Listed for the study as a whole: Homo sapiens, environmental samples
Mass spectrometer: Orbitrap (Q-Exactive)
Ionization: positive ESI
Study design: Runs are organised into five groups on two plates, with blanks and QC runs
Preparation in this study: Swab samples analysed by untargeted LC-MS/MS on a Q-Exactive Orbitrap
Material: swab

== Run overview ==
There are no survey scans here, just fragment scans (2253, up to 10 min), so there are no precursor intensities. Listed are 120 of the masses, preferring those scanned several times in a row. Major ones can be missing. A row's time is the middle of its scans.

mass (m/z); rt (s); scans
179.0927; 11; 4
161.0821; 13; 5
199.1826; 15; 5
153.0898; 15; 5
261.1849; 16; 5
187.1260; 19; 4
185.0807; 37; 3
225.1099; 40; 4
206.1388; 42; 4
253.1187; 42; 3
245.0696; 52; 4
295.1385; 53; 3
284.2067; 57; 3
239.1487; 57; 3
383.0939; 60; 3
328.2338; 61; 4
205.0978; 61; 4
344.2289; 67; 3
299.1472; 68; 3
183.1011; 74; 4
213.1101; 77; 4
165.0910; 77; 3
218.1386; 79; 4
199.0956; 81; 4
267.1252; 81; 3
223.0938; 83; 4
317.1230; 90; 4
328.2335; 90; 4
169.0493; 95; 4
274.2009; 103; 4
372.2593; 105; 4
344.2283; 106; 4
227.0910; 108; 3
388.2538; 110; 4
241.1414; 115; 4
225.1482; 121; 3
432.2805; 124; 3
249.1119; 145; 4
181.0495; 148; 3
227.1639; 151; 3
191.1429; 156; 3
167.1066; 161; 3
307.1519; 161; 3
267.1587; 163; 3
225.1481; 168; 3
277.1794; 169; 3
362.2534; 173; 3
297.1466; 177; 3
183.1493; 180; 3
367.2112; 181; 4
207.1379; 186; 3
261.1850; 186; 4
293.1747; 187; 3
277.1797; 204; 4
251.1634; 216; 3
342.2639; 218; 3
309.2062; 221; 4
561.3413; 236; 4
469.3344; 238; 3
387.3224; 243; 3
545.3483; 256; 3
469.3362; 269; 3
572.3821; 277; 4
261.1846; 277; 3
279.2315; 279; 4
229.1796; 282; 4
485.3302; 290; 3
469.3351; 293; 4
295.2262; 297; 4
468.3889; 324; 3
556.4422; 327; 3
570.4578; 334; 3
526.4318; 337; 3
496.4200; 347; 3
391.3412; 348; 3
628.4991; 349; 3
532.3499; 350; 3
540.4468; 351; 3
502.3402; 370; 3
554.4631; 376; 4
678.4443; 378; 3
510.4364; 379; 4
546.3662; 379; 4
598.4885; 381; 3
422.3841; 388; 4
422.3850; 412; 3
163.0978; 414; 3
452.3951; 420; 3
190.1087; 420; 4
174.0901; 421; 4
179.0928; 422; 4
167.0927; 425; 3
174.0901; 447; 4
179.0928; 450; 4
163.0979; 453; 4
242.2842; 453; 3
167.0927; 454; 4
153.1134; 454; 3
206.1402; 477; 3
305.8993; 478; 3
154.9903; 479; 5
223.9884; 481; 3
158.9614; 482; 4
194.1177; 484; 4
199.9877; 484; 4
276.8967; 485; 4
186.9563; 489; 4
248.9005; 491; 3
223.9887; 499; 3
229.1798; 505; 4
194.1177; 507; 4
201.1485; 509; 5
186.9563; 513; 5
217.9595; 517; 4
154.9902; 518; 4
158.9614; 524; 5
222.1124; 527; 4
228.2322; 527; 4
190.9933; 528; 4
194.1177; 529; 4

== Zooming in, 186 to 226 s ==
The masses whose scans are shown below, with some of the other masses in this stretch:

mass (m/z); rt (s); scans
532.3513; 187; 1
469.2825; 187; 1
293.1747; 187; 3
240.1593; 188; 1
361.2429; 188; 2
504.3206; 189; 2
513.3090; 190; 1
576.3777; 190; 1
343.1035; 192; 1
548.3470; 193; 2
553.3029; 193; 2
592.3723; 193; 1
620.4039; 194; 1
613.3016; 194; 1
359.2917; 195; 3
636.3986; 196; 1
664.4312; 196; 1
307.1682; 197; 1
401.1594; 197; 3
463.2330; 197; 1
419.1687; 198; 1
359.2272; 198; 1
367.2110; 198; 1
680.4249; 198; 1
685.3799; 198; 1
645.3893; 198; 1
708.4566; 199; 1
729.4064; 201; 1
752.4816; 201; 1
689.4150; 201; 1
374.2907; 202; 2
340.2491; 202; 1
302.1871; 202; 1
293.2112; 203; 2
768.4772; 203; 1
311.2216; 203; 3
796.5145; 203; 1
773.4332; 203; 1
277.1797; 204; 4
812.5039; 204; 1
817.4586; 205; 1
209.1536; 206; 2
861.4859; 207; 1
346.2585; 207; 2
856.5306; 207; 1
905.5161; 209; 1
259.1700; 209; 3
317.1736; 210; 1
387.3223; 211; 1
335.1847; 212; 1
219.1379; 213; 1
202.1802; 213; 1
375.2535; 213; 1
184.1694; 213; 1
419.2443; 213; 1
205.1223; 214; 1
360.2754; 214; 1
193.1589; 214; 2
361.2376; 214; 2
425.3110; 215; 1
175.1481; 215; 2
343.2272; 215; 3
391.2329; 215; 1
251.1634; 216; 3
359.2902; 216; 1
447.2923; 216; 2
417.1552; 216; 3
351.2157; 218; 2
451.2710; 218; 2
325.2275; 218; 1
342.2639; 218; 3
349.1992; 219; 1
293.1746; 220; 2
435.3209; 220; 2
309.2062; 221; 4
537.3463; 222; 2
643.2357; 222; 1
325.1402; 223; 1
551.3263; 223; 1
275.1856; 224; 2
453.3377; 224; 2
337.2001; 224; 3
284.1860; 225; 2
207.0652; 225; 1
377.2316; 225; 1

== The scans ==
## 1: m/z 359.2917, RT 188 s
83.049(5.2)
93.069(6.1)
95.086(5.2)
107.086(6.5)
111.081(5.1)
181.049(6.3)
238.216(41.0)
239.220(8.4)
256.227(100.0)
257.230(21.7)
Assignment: Small ions: 111.081 C7H11O+, 107.086 C8H11+, 95.086 C7H11+, 93.069 C7H9+. Tentative formulas, best first: C19H39N2O4+ 0.09.

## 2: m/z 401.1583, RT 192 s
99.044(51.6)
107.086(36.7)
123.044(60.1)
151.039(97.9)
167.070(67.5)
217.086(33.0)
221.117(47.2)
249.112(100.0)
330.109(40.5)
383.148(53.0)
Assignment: Best ion formula, uncertain: C22H25O7+. A better scan would help confirm this. (p = 0.74).
Peak assignments: 383.148 = C22H23O6+ (H2O lost); 330.109 = C18H18O6+•; 249.112 = C14H17O4+; 221.117 = C13H17O3+; 217.086 = C13H13O3+; 167.070 = C9H11O3+; 151.039 = C8H7O3+; 123.044 = C7H7O2+; 107.086 = C8H11+; 99.044 = C5H7O2+

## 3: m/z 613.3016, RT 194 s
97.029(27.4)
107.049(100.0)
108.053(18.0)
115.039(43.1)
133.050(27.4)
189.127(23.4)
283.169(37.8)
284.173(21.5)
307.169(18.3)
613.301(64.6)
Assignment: Small ions: 133.050 C5H9O4+, 115.039 C5H7O3+, 107.049 C7H7O+, 97.029 C5H5O2+.

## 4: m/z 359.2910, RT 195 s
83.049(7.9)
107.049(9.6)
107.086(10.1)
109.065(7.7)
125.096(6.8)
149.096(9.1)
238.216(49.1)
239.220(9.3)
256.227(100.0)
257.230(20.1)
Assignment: Small ions: 149.096 C10H13O+, 125.096 C8H13O+, 109.065 C7H9O+, 107.086 C8H11+, 107.049 C7H7O+. Tentative formulas, best first: C19H39N2O4+ 0.21.

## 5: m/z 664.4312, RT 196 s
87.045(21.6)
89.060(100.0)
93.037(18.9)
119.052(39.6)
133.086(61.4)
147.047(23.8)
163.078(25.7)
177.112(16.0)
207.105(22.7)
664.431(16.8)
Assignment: Small ions: 133.086 C6H13O3+, 89.060 C4H9O2+, 87.045 C4H7O2+. Possible markers: 133.086 (polyethylene glycol unit), 89.060 (polyethylene glycol unit).

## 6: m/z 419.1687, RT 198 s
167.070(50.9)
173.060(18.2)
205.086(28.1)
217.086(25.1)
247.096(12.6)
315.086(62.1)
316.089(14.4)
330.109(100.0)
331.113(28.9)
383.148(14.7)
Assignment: Likely syringaresinol, COc1cc(C2OCC3C(c4cc(OC)c(O)c(OC)c4)OCC23)cc(OC)c1O or a close isomer (C22H26O8, [M+H]+). (p = 0.78).
Peak assignments: 383.148 = C22H23O6+ (2 H2O lost); 330.109 = C18H18O6+•; 315.086 = C17H15O6+; 247.096 = C14H15O4+; 217.086 = C13H13O3+; 205.086 = C12H13O3+; 173.060 = C11H9O2+; 167.070 = C9H11O3+
Candidates for C22H26O8 [M+H]+, with the chance of each: 0.33 syringaresinol, COc1cc(C2OCC3C(c4cc(OC)c(O)c(OC)c4)OCC23)cc(OC)c1O; 0.67 other

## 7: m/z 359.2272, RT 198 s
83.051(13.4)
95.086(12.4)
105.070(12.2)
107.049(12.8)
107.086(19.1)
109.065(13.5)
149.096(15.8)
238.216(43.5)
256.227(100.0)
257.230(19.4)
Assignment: Small ions: 149.096 C10H13O+, 109.065 C7H9O+, 107.086 C8H11+, 107.049 C7H7O+, 105.070 C8H9+, 95.086 C7H11+.

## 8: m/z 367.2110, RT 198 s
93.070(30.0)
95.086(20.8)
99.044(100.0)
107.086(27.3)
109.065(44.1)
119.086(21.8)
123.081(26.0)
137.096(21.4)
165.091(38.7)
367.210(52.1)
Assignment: Best ion formula, uncertain: C20H31O6+. (p = 0.67).
Peak assignments: 367.210 = precursor; 165.091 = C10H13O2+; 137.096 = C9H13O+; 119.086 = C9H11+; 109.065 = C7H9O+; 107.086 = C8H11+; 99.044 = C5H7O2+; 95.086 = C7H11+; 93.070 = C7H9+

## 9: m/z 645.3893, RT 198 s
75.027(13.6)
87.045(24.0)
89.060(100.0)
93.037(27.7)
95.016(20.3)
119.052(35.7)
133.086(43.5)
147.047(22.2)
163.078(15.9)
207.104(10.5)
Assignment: Small ions: 133.086 C6H13O3+, 89.060 C4H9O2+, 87.045 C4H7O2+. Possible markers: 133.086 (polyethylene glycol unit), 89.060 (polyethylene glycol unit).

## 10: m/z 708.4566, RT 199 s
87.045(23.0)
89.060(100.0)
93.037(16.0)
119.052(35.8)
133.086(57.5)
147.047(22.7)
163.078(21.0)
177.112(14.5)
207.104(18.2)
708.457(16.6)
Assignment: Small ions: 133.086 C6H13O3+, 89.060 C4H9O2+, 87.045 C4H7O2+. Possible markers: 133.086 (polyethylene glycol unit), 89.060 (polyethylene glycol unit).

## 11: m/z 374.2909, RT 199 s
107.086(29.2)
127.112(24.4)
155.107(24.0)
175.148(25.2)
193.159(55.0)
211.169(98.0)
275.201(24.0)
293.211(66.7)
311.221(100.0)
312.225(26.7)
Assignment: Best ion formula, uncertain: C20H40NO5+. A better scan would help confirm this. (p = 0.86).
Peak assignments: 311.221 = C18H31O4+; 293.211 = C18H29O3+; 275.201 = C18H27O2+; 211.169 = C13H23O2+; 193.159 = C13H21O+; 175.148 = C13H19+; 155.107 = C9H15O2+; 127.112 = C8H15O+; 107.086 = C8H11+

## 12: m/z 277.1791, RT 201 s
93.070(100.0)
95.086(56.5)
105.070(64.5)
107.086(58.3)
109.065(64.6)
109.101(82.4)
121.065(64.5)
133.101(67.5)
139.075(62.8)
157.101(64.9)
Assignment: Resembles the [M+H-H2O]+ spectrum of FA 18:4+1O (CCC=CCC1C(=O)C=CC1CCCCCCCC(=O)O, m/z 275.2006); the precursor differs by +O -CH2. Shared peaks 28, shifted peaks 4. Ion formula C17H25O3+. The scaffold is a hypothesis.
Peak assignments: 157.101 = C12H13+; 133.101 = C10H13+; 121.065 = C8H9O+; 109.101 = C8H13+; 109.065 = C7H9O+; 107.086 = C8H11+; 105.070 = C8H9+; 95.086 = C7H11+; 93.070 = C7H9+

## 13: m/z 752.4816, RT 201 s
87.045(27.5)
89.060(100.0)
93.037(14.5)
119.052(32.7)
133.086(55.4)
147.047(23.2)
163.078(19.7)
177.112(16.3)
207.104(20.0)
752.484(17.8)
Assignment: Small ions: 133.086 C6H13O3+, 89.060 C4H9O2+, 87.045 C4H7O2+. Possible markers: 133.086 (polyethylene glycol unit), 89.060 (polyethylene glycol unit).

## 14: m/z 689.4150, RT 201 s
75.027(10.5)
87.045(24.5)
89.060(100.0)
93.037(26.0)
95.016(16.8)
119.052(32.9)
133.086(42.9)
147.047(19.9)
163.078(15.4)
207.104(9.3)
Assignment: Small ions: 133.086 C6H13O3+, 89.060 C4H9O2+, 87.045 C4H7O2+. Possible markers: 133.086 (polyethylene glycol unit), 89.060 (polyethylene glycol unit).

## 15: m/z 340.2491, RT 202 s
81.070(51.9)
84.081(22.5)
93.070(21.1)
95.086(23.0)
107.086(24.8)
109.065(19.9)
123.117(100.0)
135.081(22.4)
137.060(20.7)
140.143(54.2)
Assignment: Ion C19H34NO4+, likely [M+H]+ of C19H33NO4; structure open. (p = 0.79).
Peak assignments: 140.143 = C9H18N+; 137.060 = C8H9O2+; 135.081 = C9H11O+; 123.117 = C9H15+; 109.065 = C7H9O+; 107.086 = C8H11+; 95.086 = C7H11+; 93.070 = C7H9+; 84.081 = C5H10N+; 81.070 = C6H9+

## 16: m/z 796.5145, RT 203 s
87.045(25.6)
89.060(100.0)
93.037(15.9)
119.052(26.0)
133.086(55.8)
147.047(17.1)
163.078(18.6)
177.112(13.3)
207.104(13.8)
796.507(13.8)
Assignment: Small ions: 133.086 C6H13O3+, 89.060 C4H9O2+, 87.045 C4H7O2+. Possible markers: 133.086 (polyethylene glycol unit), 89.060 (polyethylene glycol unit).

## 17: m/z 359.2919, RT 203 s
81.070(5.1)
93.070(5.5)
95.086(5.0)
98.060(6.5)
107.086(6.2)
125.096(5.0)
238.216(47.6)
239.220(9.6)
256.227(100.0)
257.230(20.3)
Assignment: Small ions: 125.096 C8H13O+, 107.086 C8H11+, 98.060 C5H8NO+, 93.070 C7H9+, 81.070 C6H9+.

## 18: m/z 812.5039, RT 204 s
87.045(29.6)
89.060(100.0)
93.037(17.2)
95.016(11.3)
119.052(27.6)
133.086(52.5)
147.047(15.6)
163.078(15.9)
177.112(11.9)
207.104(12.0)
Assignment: Small ions: 133.086 C6H13O3+, 89.060 C4H9O2+, 87.045 C4H7O2+. Possible markers: 133.086 (polyethylene glycol unit), 89.060 (polyethylene glycol unit).

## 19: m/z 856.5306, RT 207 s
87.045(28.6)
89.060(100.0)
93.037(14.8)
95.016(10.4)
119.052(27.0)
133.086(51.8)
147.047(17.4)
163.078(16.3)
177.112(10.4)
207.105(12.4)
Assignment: Small ions: 133.086 C6H13O3+, 89.060 C4H9O2+, 87.045 C4H7O2+. Possible markers: 133.086 (polyethylene glycol unit), 89.060 (polyethylene glycol unit).

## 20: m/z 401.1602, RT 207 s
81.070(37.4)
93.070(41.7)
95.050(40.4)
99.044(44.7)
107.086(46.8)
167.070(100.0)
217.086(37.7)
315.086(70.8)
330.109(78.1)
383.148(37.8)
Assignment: Comes out with scan 6, and together they fit one molecule, C22H26O8, as [M+H]+ there and [M+H-H2O]+ here. That would make the ion C22H25O7+.
Peak assignments: 383.148 = C22H23O6+ (H2O lost); 330.109 = C18H18O6+•; 315.086 = C17H15O6+ (C5H10O lost); 217.086 = C13H13O3+; 167.070 = C9H11O3+; 107.086 = C8H11+; 99.044 = C5H7O2+; 95.050 = C6H7O+; 93.070 = C7H9+; 81.070 = C6H9+

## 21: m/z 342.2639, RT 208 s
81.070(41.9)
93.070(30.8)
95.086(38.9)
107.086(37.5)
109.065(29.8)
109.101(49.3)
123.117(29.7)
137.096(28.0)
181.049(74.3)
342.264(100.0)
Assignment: Best ion formula, uncertain: C19H36NO4+. (p = 0.63).
Peak assignments: 342.264 = precursor; 137.096 = C9H13O+; 123.117 = C9H15+; 109.101 = C8H13+; 109.065 = C7H9O+; 107.086 = C8H11+; 95.086 = C7H11+; 93.070 = C7H9+; 81.070 = C6H9+

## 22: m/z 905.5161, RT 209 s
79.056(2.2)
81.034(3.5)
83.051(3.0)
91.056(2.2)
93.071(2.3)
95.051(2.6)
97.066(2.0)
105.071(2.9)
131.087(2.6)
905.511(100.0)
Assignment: Small ions: 81.034 C5H5O+.

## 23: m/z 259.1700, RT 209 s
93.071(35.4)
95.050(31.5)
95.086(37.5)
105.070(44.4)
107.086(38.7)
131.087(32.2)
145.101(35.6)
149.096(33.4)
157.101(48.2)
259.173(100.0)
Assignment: Small ions: 157.101 C12H13+, 149.096 C10H13O+, 145.101 C11H13+, 107.086 C8H11+, 105.070 C8H9+, 95.086 C7H11+, 95.050 C6H7O+.

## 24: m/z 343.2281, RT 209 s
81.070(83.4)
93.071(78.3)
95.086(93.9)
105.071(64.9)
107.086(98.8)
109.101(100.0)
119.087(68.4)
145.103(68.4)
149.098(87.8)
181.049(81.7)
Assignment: Best ion formula, uncertain: C22H31O3+. A better scan would help confirm this. (p = 0.86).
Peak assignments: 109.101 = C8H13+; 107.086 = C8H11+; 95.086 = C7H11+; 81.070 = C6H9+

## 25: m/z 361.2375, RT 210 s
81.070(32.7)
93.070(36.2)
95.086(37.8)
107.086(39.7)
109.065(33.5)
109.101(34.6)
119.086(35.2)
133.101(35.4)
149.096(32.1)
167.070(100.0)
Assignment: The ion is C22H33O4+. (p = 0.99).
Peak assignments: 167.070 = C9H11O3+; 149.096 = C10H13O+; 133.101 = C10H13+; 119.086 = C9H11+; 109.101 = C8H13+; 109.065 = C7H9O+; 107.086 = C8H11+; 95.086 = C7H11+; 93.070 = C7H9+; 81.070 = C6H9+

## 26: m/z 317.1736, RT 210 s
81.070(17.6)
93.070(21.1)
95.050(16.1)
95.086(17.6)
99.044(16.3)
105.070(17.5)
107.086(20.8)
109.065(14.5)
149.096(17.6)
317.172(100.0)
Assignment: Ion C17H26NaO4+, likely [M+Na]+ of C17H26O4; structure open. (p = 0.74).
Peak assignments: 317.172 = precursor; 149.096 = C10H13O+; 109.065 = C7H9O+; 107.086 = C8H11+; 105.070 = C8H9+; 99.044 = C5H7O2+; 95.086 = C7H11+; 95.050 = C6H7O+; 93.070 = C7H9+; 81.070 = C6H9+

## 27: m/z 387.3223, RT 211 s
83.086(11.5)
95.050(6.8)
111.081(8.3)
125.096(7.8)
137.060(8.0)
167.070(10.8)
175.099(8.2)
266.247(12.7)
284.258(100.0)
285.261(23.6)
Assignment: Ion C21H43N2O4+, likely [M+H]+ of C21H42N2O4; structure open. (p = 0.77). Class: Carboxylic acids and derivatives.
Peak assignments: 284.258 = C17H34NO2+; 266.247 = C17H32NO+; 167.070 = C9H11O3+; 137.060 = C8H9O2+; 125.096 = C8H13O+; 111.081 = C7H11O+; 95.050 = C6H7O+; 83.086 = C6H11+
Candidates for C21H42N2O4 [M+H]+, with the chance of each: 0.07 CCCCCCCCCCCC(O)CC(=O)NCCC[N+](C)(C)CC(=O)[O-] (in silico); 0.03 C[N+](C)(CCCNC(=O)CCCCCCCCCCCCCO)CC(=O)[O-] (in silico); 0.90 other

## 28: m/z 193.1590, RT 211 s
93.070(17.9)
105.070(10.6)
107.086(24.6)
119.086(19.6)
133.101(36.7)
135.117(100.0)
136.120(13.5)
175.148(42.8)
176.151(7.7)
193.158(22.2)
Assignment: Ion C13H21O+, likely [M+H]+ of C13H20O; structure open. (p = 0.80).
Peak assignments: 193.158 = precursor; 175.148 = C13H19+ (H2O lost); 135.117 = C10H15+ (C3H6O lost); 133.101 = C10H13+ (C3H8O lost); 119.086 = C9H11+ (C4H10O lost); 107.086 = C8H11+ (C5H10O lost); 105.070 = C8H9+ (C5H12O lost); 93.070 = C7H9+
Candidates for C13H20O [M+H]+, with the chance of each: 0.05 Ionone, CC(=O)C=CC1C(C)=CCCC1(C)C; 0.05 1-(3-methyl-6-prop-1-en-2-ylcyclohex-2-en-1-yl)propan-2-one, C=C(C)C1CCC(C)=CC1CC(C)=O; 0.04 pseudoionone, CC(=O)C=CC=C(C)CCC=C(C)C; 0.86 other

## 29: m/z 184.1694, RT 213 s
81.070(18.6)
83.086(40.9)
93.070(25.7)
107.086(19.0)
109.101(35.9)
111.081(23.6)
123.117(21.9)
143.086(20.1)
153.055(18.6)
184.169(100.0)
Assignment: The ion is C11H22NO+. (p = 0.93).
Peak assignments: 184.169 = precursor; 123.117 = C9H15+ (C2H7NO lost); 111.081 = C7H11O+ (C4H11N lost); 109.101 = C8H13+ (C3H9NO lost); 107.086 = C8H11+; 93.070 = C7H9+; 83.086 = C6H11+; 81.070 = C6H9+

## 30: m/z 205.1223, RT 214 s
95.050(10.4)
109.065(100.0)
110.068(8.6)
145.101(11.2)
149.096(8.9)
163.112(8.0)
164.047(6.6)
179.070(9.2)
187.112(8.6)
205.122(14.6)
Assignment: The ion is C13H17O2+. (p = 1.00).
Peak assignments: 205.122 = precursor; 187.112 = C13H15O+ (H2O lost); 163.112 = C11H15O+ (C2H2O lost); 149.096 = C10H13O+ (C3H4O lost); 145.101 = C11H13+ (C2H4O2 lost); 109.065 = C7H9O+ (C6H8O lost); 95.050 = C6H7O+

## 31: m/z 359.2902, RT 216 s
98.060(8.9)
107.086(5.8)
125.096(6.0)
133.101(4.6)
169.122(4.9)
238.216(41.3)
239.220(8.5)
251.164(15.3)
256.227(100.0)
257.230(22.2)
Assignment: Small ions: 125.096 C8H13O+, 107.086 C8H11+, 98.060 C5H8NO+. Tentative formulas, best first: C19H39N2O4+ 0.39.

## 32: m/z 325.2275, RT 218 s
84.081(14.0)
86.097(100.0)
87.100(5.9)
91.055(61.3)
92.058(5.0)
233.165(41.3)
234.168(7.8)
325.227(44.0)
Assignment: [M]+, C21H29N2O, C(=O)(C[N+](CC)(CC)Cc1ccccc1)Nc1c(C)cccc1C, Denatonium [level 2]. Compound class: Carboxylic acids and derivatives.
Peak assignments: 325.227 = precursor; 233.165 = C14H21N2O+ (C7H8 lost); 91.055 = C7H7+ benzyl/tropylium; 86.097 = C5H12N+; 84.081 = C5H10N+

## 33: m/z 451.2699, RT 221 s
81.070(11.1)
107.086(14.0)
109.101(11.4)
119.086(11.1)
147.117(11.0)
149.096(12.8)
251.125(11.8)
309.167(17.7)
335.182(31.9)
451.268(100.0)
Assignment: Small ions: 149.096 C10H13O+, 147.117 C11H15+, 119.086 C9H11+, 109.101 C8H13+, 107.086 C8H11+, 81.070 C6H9+.

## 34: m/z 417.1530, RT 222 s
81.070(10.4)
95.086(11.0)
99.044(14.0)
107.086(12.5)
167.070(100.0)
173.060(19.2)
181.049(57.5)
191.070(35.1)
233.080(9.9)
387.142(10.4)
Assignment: Best ion formula, uncertain: C22H25O8+. A better scan would help confirm this. (p = 0.87).
Peak assignments: 233.080 = C13H13O4+; 191.070 = C11H11O3+; 181.049 = C9H9O4+; 173.060 = C11H9O2+; 167.070 = C9H11O3+; 107.086 = C8H11+; 99.044 = C5H7O2+; 95.086 = C7H11+; 81.070 = C6H9+

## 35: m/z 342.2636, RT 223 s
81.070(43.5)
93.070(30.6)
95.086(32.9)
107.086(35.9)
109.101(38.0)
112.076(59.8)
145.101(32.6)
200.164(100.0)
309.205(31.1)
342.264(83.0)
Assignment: Best ion formula, uncertain: C19H36NO4+. (p = 0.89).
Peak assignments: 342.264 = precursor; 200.164 = C11H22NO2+; 145.101 = C11H13+; 109.101 = C8H13+; 107.086 = C8H11+; 95.086 = C7H11+; 93.070 = C7H9+; 81.070 = C6H9+

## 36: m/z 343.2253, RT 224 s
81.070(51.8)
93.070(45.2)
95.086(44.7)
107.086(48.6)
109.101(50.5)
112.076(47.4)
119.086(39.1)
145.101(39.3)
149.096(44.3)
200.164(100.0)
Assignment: Best ion formula, uncertain: C22H31O3+. (p = 0.59).
Peak assignments: 149.096 = C10H13O+; 145.101 = C11H13+; 119.086 = C9H11+; 109.101 = C8H13+; 107.086 = C8H11+; 95.086 = C7H11+; 93.070 = C7H9+; 81.070 = C6H9+

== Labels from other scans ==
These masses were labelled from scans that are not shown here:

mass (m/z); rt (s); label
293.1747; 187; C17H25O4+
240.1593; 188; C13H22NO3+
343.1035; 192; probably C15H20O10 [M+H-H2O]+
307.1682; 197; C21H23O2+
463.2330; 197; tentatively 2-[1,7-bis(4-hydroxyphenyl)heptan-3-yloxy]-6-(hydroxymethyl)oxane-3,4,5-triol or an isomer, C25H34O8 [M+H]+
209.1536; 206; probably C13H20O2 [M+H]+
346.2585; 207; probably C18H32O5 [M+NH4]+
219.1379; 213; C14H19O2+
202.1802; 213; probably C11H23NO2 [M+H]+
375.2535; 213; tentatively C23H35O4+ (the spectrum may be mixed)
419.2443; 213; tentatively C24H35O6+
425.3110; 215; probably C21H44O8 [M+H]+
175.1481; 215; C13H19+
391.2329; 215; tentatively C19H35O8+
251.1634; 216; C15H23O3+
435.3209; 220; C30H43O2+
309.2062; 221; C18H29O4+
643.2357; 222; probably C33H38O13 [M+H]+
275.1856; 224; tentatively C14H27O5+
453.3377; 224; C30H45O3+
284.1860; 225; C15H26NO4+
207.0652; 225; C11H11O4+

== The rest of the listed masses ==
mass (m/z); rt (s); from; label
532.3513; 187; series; likely an ethoxylated polymer, one of a series with steps of C2H4O
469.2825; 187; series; likely an ethoxylated polymer, one of a series with steps of C2H4O
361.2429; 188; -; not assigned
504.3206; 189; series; likely an ethoxylated polymer, one of a series with steps of C2H4O
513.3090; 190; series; likely an ethoxylated polymer, one of a series with steps of C2H4O
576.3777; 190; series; likely an ethoxylated polymer, one of a series with steps of C2H4O
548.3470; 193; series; likely an ethoxylated polymer, one of a series with steps of C2H4O
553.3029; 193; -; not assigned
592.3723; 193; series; likely an ethoxylated polymer, one of a series with steps of C2H4O
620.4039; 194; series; likely an ethoxylated polymer, one of a series with steps of C2H4O
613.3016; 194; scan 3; not assigned
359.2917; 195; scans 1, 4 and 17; not assigned
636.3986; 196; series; likely an ethoxylated polymer, one of a series with steps of C2H4O
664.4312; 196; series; likely an ethoxylated polymer, one of a series with steps of C2H4O
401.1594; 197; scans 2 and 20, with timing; probably [M+H-H2O]+ of the molecule that gives 419.1687 (likely syringaresinol or an isomer)
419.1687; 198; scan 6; likely syringaresinol or an isomer, C22H26O8 [M+H]+
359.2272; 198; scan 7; not assigned
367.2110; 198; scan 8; tentatively C20H31O6+
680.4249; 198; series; likely an ethoxylated polymer, one of a series with steps of C2H4O
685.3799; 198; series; likely an ethoxylated polymer, one of a series with steps of C2H4O
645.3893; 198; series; likely an ethoxylated polymer, one of a series with steps of C2H4O
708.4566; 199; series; likely an ethoxylated polymer, one of a series with steps of C2H4O
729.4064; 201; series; likely an ethoxylated polymer, one of a series with steps of C2H4O
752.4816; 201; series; likely an ethoxylated polymer, one of a series with steps of C2H4O
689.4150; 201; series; likely an ethoxylated polymer, one of a series with steps of C2H4O
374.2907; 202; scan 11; tentatively C20H40NO5+
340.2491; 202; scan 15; probably C19H33NO4 [M+H]+
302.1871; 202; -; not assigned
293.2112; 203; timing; probably [M+H-2H2O]+ of the molecule that gives 346.2585 (C18H32O5)
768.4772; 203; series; likely an ethoxylated polymer, one of a series with steps of C2H4O
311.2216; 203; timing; probably [M+H-H2O]+ of the molecule that gives 346.2585 (C18H32O5)
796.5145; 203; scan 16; not assigned
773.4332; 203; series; likely an ethoxylated polymer, one of a series with steps of C2H4O
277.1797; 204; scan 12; C17H25O3+
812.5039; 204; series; likely an ethoxylated polymer, one of a series with steps of C2H4O
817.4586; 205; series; likely an ethoxylated polymer, one of a series with steps of C2H4O
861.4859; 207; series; likely an ethoxylated polymer, one of a series with steps of C2H4O
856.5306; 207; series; likely an ethoxylated polymer, one of a series with steps of C2H4O
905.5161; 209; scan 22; not assigned
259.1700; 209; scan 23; not assigned
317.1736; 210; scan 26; probably C17H26O4 [M+Na]+
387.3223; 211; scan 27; probably C21H42N2O4 [M+H]+
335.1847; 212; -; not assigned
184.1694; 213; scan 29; C11H22NO+
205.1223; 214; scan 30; C13H17O2+
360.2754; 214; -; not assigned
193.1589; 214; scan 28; probably C13H20O [M+H]+
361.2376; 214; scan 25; C22H33O4+
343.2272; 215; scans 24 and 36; tentatively C22H31O3+
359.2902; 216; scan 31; not assigned
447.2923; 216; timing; probably [M+Na]+ of the molecule that gives 425.3110 (C21H44O8)
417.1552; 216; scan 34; tentatively C22H25O8+
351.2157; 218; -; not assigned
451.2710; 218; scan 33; not assigned
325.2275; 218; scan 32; putatively Denatonium, C21H29N2O [M]+, usually a lab contaminant
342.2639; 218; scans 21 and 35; tentatively C19H36NO4+
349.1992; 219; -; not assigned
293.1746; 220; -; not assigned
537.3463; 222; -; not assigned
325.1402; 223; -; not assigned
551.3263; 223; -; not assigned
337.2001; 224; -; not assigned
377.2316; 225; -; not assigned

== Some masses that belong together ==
- At 198 s, 2 masses probably come from one molecule, likely syringaresinol or an isomer (C22H26O8): 419.1687 [M+H]+ and 401.1594 [M+H-H2O]+.
- At 207 s, 3 masses probably come from one molecule, C18H32O5: 346.2585 [M+NH4]+, 311.2216 [M+H-H2O]+ and 293.2112 [M+H-2H2O]+.
- At 215 s, 2 masses probably come from one molecule, C21H44O8: 425.3110 [M+H]+ and 447.2923 [M+Na]+.